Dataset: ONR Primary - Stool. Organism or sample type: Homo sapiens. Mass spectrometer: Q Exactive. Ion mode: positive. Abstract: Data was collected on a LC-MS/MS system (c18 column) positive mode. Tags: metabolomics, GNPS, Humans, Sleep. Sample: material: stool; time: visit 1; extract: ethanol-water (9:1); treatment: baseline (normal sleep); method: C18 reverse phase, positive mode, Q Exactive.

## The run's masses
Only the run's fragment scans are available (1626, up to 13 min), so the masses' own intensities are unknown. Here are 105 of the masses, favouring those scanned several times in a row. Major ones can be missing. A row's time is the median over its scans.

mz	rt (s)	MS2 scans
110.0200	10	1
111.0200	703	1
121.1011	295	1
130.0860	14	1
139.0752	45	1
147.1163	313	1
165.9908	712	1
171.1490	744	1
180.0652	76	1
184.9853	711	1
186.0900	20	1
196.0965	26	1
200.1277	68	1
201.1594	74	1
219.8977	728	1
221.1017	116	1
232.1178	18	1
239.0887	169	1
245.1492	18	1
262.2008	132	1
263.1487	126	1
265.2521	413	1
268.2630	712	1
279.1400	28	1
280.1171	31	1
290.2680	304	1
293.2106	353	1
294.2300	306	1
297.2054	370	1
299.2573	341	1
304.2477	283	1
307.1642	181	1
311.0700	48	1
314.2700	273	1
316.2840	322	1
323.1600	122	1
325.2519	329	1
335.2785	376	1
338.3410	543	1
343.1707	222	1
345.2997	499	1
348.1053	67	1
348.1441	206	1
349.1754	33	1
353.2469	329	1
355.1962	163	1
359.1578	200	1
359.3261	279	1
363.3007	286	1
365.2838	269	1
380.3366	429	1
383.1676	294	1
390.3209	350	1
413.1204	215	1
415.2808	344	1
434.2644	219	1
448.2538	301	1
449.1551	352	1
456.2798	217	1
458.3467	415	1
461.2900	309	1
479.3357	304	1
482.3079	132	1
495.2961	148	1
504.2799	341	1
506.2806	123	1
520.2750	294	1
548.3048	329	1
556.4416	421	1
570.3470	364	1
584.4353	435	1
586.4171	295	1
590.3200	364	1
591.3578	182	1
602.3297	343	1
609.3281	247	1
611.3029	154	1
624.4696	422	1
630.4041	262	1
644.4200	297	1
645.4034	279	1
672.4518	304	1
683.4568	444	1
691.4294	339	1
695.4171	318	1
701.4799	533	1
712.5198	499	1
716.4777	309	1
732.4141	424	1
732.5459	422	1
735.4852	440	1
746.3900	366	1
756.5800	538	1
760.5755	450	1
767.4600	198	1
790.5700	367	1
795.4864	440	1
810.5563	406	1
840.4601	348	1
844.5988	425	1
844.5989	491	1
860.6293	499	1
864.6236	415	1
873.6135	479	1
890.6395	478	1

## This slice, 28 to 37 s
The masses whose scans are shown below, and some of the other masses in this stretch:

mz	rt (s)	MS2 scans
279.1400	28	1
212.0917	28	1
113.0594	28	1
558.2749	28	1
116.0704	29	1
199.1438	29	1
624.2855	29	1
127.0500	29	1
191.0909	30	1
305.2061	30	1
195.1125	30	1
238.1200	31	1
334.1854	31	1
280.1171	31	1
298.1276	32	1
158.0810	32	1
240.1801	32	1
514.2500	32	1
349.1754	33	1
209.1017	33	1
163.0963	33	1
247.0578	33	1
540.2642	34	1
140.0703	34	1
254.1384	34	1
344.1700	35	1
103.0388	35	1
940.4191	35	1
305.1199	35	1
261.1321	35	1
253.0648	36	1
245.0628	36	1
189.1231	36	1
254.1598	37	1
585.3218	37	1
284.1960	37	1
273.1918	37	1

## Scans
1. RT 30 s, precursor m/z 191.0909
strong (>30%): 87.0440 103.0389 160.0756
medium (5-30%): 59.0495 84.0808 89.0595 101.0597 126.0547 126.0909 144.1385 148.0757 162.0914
C8H15O5+; most likely C8H14O5 as [M+H]+. No structure assigned. Confidence 0.74.
Peak assignments:
  59.0495: C3H7O+
  87.0440: C4H7O2+
  89.0595: C4H9O2+
  101.0597: C5H9O2+ (C3H6O3 lost)
  103.0389: C4H7O3+ (C4H8O2 lost)

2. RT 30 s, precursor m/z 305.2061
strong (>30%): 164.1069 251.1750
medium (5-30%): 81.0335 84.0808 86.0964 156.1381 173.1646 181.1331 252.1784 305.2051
Mass differences fit 3 H2O to 251.1750. Ranked ion formulas (unconfirmed): C14H29N2O5+ 0.88. The first would be C14H28N2O5 as [M+H]+. Assuming C14H29N2O5+: peaks explained: 251.1750 C14H23N2O2+, 173.1646 C9H21N2O+, 164.1069 C10H14NO+, 156.1381 C9H18NO+, 86.0964 C5H12N+, 84.0808 C5H10N+, 81.0335 C5H5O+.

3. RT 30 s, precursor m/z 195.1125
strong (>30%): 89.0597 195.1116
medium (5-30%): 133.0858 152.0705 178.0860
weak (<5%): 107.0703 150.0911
Composition C10H15N2O2+; not identified further. Possibly formed in the source. Confidence 1.00.
Peak assignments:
  150.0911: C9H12NO+ (CH3NO lost)
  152.0705: C8H10NO2+ (C2H5N lost)
  178.0860: C10H12NO2+ (NH3 lost)
  195.1116: C10H15N2O2+ precursor

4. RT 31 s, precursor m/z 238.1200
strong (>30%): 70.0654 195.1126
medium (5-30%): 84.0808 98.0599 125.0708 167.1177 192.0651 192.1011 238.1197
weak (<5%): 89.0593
Small ions: 167.1177 C9H15N2O+, 125.0708 C6H9N2O+, 98.0599 C5H8NO+, 84.0808 C5H10N+, 70.0654 C4H8N+.

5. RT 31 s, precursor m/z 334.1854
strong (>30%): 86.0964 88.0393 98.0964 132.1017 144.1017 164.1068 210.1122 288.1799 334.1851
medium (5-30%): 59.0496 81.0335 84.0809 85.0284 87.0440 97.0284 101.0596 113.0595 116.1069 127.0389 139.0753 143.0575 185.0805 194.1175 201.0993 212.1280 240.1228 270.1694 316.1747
Ion formula probably C15H28NO7+. Confidence 0.89.
Peak assignments:
  59.0496: C3H7O+
  81.0335: C5H5O+
  84.0809: C5H10N+
  85.0284: C4H5O2+
  86.0964: C5H12N+
  87.0440: C4H7O2+
  88.0393: C3H6NO2+
  97.0284: C5H5O2+
  98.0964: C6H12N+
  101.0596: C5H9O2+
  113.0595: C6H9O2+
  116.1069: C6H14NO+
  127.0389: C6H7O3+
  132.1017: C6H14NO2+
  139.0753: C8H11O2+
  144.1017: C7H14NO2+
  164.1068: C10H14NO+
  185.0805: C9H13O4+
  212.1280: C11H18NO3+
  240.1228: C12H18NO4+
  270.1694: C14H24NO4+ (CH2O2 + H2O lost)
  288.1799: C14H26NO5+ (CH2O2 lost)
  316.1747: C15H26NO6+ (H2O lost)
  334.1851: C15H28NO7+ precursor

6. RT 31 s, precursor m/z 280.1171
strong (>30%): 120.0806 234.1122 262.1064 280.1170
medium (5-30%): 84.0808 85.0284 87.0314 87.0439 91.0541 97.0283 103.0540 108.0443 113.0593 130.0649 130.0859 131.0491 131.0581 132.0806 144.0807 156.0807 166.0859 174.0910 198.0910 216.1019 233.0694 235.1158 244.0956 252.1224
Composition C14H18NO5+; not identified further. Confidence 0.99. Likely class: Carboxylic acids and derivatives.
Peak assignments:
  84.0808: C5H10N+
  85.0284: C4H5O2+
  87.0439: C4H7O2+
  91.0541: C7H7+
  97.0283: C5H5O2+
  103.0540: C8H7+
  108.0443: C6H6NO+
  113.0593: C6H9O2+
  120.0806: C8H10N+
  130.0649: C9H8N+
  130.0859: C6H12NO2+
  131.0491: C9H7O+
  132.0806: C9H10N+
  144.0807: C10H10N+
  156.0807: C11H10N+
  166.0859: C9H12NO2+
  174.0910: C11H12NO+
  198.0910: C13H12NO+
  216.1019: C13H14NO2+ (CH2O2 + H2O lost)
  234.1122: C13H16NO3+ (CH2O2 lost)
  252.1224: C13H18NO4+ (CO lost)
  262.1064: C14H16NO4+ (H2O lost)
  280.1170: C14H18NO5+ precursor

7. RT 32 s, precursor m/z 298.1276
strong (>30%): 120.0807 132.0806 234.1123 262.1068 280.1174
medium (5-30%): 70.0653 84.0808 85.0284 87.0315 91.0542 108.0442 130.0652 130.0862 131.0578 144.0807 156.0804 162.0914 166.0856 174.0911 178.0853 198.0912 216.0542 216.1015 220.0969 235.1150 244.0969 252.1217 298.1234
Level 3: related to the [M+H]+ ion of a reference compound, O=CC(NC(Cc1ccccc1)C(=O)O)C(O)C(O)C(O)CO, with -CH2O (-30.0106 Da). Formula C14H19NO6, [M+H]+. The link is tentative.
Peak assignments:
  85.0284: C4H5O2+
  91.0542: C7H7+
  120.0807: C8H10N+
  130.0652: C9H8N+
  132.0806: C9H10N+
  144.0807: C10H10N+
  156.0804: C11H10N+
  162.0914: C10H12NO+
  166.0856: C9H12NO2+
  174.0911: C11H12NO+
  178.0853: C10H12NO2+
  198.0912: C13H12NO+
  216.1015: C13H14NO2+
  220.0969: C12H14NO3+ (C2H6O3 lost)
  234.1123: C13H16NO3+ (CH2O2 + H2O lost)
  244.0969: C14H14NO3+ (3 H2O lost)
  262.1068: C14H16NO4+ (2 H2O lost)
  280.1174: C14H18NO5+ (H2O lost)

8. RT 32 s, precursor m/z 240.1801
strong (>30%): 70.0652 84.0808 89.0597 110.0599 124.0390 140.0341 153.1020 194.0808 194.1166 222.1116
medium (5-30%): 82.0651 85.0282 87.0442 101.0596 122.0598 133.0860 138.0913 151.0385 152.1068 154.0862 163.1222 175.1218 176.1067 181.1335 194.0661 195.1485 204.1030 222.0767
Small ions: 153.1020 C8H13N2O+, 70.0652 C4H8N+.

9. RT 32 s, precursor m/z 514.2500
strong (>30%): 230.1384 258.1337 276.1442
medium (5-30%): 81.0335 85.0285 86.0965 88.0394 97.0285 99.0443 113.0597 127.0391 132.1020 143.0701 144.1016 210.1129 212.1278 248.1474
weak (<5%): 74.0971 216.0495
Small ions: 144.1016 C7H14NO2+, 143.0701 C7H11O3+, 132.1020 C6H14NO2+, 127.0391 C6H7O3+, 113.0597 C6H9O2+, 99.0443 C5H7O2+, 97.0285 C5H5O2+, 88.0394 C3H6NO2+, 86.0965 C5H12N+, 85.0285 C4H5O2+, 81.0335 C5H5O+. Ranked ion formulas (unconfirmed): C21H40NO13+ 0.10.

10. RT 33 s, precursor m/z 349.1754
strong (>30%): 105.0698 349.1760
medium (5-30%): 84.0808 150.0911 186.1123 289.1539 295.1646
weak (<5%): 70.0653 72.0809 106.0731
Ion formula probably C18H25N2O5+. The call may need more than this one scan. Confidence 0.62.
Peak assignments:
  70.0653: C4H8N+
  72.0809: C4H10N+
  84.0808: C5H10N+
  105.0698: C8H9+
  150.0911: C9H12NO+
  186.1123: C9H16NO3+
  289.1539: C16H21N2O3+ (C2H4O2 lost)
  295.1646: C15H23N2O4+ (C3H2O lost)
  349.1760: C18H25N2O5+ precursor

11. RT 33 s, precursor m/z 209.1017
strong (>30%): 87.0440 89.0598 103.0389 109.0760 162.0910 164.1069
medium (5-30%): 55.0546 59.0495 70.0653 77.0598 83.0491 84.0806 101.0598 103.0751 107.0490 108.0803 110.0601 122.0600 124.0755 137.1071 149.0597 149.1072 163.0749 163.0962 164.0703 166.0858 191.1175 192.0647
Mass differences fit CH2O2 to 163.0962. Small ions: 163.0962 C7H15O4+, 137.1071 C8H13N2+, 124.0755 C7H10NO+, 122.0600 C7H8NO+, 110.0601 C6H8NO+, 109.0760 C6H9N2+, 108.0803 C7H10N+, 103.0751 C5H11O2+, 103.0389 C4H7O3+, 101.0598 C5H9O2+, 89.0598 C4H9O2+, 87.0440 C4H7O2+, 84.0806 C5H10N+, 77.0598 C3H9O2+, 70.0653 C4H8N+, 59.0495 C3H7O+, 55.0546 C4H7+.

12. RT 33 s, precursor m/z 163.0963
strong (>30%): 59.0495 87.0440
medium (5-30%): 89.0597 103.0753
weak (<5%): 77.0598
Composition C7H15O4+; not identified further. Confidence 1.00.
Peak assignments:
  59.0495: C3H7O+
  77.0598: C3H9O2+ (C4H6O2 lost)
  87.0440: C4H7O2+ (C3H8O2 lost)
  89.0597: C4H9O2+ (C3H6O2 lost)
  103.0753: C5H11O2+ (C2H4O2 lost)

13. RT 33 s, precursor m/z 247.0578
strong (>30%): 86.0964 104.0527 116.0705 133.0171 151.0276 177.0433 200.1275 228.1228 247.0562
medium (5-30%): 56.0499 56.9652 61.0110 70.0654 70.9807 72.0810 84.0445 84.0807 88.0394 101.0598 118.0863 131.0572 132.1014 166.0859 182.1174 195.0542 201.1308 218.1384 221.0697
Small ions: 118.0863 C5H12NO2+, 116.0705 C5H10NO2+, 101.0598 C5H9O2+, 88.0394 C3H6NO2+, 86.0964 C5H12N+, 84.0807 C5H10N+, 84.0445 C4H6NO+, 72.0810 C4H10N+, 70.0654 C4H8N+, 56.0499 C3H6N+.

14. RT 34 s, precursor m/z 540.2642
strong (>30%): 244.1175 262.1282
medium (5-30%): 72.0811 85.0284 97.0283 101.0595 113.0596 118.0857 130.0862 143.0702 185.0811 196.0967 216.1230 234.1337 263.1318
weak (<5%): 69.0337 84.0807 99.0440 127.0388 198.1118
Composition C23H42NO13+; not identified further. Confidence 0.92.
Peak assignments:
  69.0337: C4H5O+
  72.0811: C4H10N+
  84.0807: C5H10N+
  85.0284: C4H5O2+
  97.0283: C5H5O2+
  99.0440: C5H7O2+
  101.0595: C5H9O2+
  113.0596: C6H9O2+
  118.0857: C5H12NO2+
  127.0388: C6H7O3+
  130.0862: C6H12NO2+
  143.0702: C7H11O3+
  185.0811: C9H13O4+
  196.0967: C10H14NO3+
  198.1118: C10H16NO3+
  216.1230: C10H18NO4+
  234.1337: C10H20NO5+
  244.1175: C11H18NO5+
  262.1282: C11H20NO6+

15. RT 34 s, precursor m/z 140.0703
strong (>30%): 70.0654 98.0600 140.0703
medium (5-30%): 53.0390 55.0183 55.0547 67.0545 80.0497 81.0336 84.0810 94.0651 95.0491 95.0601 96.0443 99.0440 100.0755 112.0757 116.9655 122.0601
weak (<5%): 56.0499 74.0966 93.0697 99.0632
Composition C7H10NO2+; not identified further. Confidence 0.92.
Peak assignments:
  53.0390: C4H5+ (C3H5NO2 lost)
  55.0183: C3H3O+ (C4H7NO lost)
  55.0547: C4H7+ (C3H3NO2 lost)
  56.0499: C3H6N+ (C4H4O2 lost)
  67.0545: C5H7+ (C2H3NO2 lost)
  70.0654: C4H8N+ (C3H2O2 lost)
  80.0497: C5H6N+ (C2H4O2 lost)
  81.0336: C5H5O+ (C2H5NO lost)
  84.0810: C5H10N+ (C2O2 lost)
  94.0651: C6H8N+ (CH2O2 lost)
  95.0491: C6H7O+ (CH3NO lost)
  96.0443: C5H6NO+ (C2H4O lost)
  98.0600: C5H8NO+ (C2H2O lost)
  99.0440: C5H7O2+ (C2H3N lost)
  112.0757: C6H10NO+ (CO lost)
  122.0601: C7H8NO+ (H2O lost)
  140.0703: C7H10NO2+ precursor

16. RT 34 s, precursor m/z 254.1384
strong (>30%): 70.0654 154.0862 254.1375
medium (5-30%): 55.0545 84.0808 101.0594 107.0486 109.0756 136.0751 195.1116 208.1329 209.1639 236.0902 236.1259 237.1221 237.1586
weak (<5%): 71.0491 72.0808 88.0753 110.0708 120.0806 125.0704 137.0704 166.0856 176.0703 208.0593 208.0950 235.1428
C13H20NO4+; most likely C13H19NO4 as [M+H]+. No structure assigned. Confidence 0.81.
Peak assignments:
  55.0545: C4H7+
  70.0654: C4H8N+
  71.0491: C4H7O+
  72.0808: C4H10N+
  84.0808: C5H10N+
  88.0753: C4H10NO+
  101.0594: C5H9O2+
  107.0486: C7H7O+
  120.0806: C8H10N+
  136.0751: C8H10NO+
  154.0862: C8H12NO2+
  166.0856: C9H12NO2+ (C4H8O2 lost)
  176.0703: C10H10NO2+
  208.1329: C12H18NO2+ (CH2O2 lost)
  254.1375: C13H20NO4+ precursor

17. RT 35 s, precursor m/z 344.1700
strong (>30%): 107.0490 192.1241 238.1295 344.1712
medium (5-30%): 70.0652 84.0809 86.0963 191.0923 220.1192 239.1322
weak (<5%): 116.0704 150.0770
Small ions: 107.0490 C7H7O+, 86.0963 C5H12N+, 84.0809 C5H10N+, 70.0652 C4H8N+.

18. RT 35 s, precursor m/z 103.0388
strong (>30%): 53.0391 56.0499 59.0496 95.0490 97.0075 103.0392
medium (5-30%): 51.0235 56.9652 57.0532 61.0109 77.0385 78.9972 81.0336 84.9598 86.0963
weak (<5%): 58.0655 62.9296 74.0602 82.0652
Mass differences fit CO2 to 59.0496. Small ions: 59.0496 C3H7O+, 53.0391 C4H5+.

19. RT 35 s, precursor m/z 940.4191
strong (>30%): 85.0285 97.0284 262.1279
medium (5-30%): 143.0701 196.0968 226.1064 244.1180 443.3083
Small ions: 143.0701 C7H11O3+, 97.0284 C5H5O2+, 85.0285 C4H5O2+.

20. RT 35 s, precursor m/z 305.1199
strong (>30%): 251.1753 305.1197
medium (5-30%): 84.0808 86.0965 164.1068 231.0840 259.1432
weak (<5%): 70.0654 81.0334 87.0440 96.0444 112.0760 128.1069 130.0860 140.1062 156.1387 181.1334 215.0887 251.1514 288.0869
Small ions: 130.0860 C6H12NO2+, 96.0444 C5H6NO+, 86.0965 C5H12N+, 84.0808 C5H10N+, 81.0334 C5H5O+.

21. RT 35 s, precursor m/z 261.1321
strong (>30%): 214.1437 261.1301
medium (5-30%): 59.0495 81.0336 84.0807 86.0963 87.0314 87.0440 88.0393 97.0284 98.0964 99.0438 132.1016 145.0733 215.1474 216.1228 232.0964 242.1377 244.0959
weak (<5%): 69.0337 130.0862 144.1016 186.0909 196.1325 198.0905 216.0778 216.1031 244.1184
Small ions: 144.1016 C7H14NO2+, 132.1016 C6H14NO2+, 130.0862 C6H12NO2+, 99.0438 C5H7O2+, 98.0964 C6H12N+, 97.0284 C5H5O2+, 88.0393 C3H6NO2+, 87.0440 C4H7O2+, 86.0963 C5H12N+, 84.0807 C5H10N+, 81.0336 C5H5O+, 69.0337 C4H5O+, 59.0495 C3H7O+.

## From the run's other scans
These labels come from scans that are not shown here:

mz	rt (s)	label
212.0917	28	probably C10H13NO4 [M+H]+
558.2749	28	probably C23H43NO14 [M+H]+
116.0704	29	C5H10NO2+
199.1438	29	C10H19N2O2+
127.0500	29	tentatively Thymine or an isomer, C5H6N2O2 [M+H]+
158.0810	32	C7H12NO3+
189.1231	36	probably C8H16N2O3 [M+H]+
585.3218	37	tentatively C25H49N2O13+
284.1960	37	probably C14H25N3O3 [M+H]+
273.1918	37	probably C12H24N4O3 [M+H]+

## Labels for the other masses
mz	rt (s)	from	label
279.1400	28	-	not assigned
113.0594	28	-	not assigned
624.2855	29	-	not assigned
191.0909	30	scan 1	probably C8H14O5 [M+H]+
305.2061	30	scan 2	not assigned
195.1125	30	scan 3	C10H15N2O2+
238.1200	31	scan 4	not assigned
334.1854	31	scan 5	tentatively C15H28NO7+
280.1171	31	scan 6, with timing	probably [M+H-H2O]+ of the molecule that gives 298.1276 (C14H19NO6)
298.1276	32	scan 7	probably C14H19NO6 [M+H]+
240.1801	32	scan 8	not assigned
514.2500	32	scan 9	not assigned
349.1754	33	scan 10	tentatively C18H25N2O5+
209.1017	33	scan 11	not assigned
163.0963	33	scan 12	C7H15O4+
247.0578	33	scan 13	not assigned
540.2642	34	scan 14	C23H42NO13+
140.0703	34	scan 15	C7H10NO2+
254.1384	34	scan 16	probably C13H19NO4 [M+H]+
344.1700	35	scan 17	not assigned
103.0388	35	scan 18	not assigned
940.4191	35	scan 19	not assigned
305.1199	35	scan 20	not assigned
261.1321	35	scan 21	not assigned
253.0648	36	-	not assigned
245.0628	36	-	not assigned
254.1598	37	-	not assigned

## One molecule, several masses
- At 32 s, 2 masses probably come from one molecule, C14H19NO6: 298.1276 [M+H]+ and 280.1171 [M+H-H2O]+.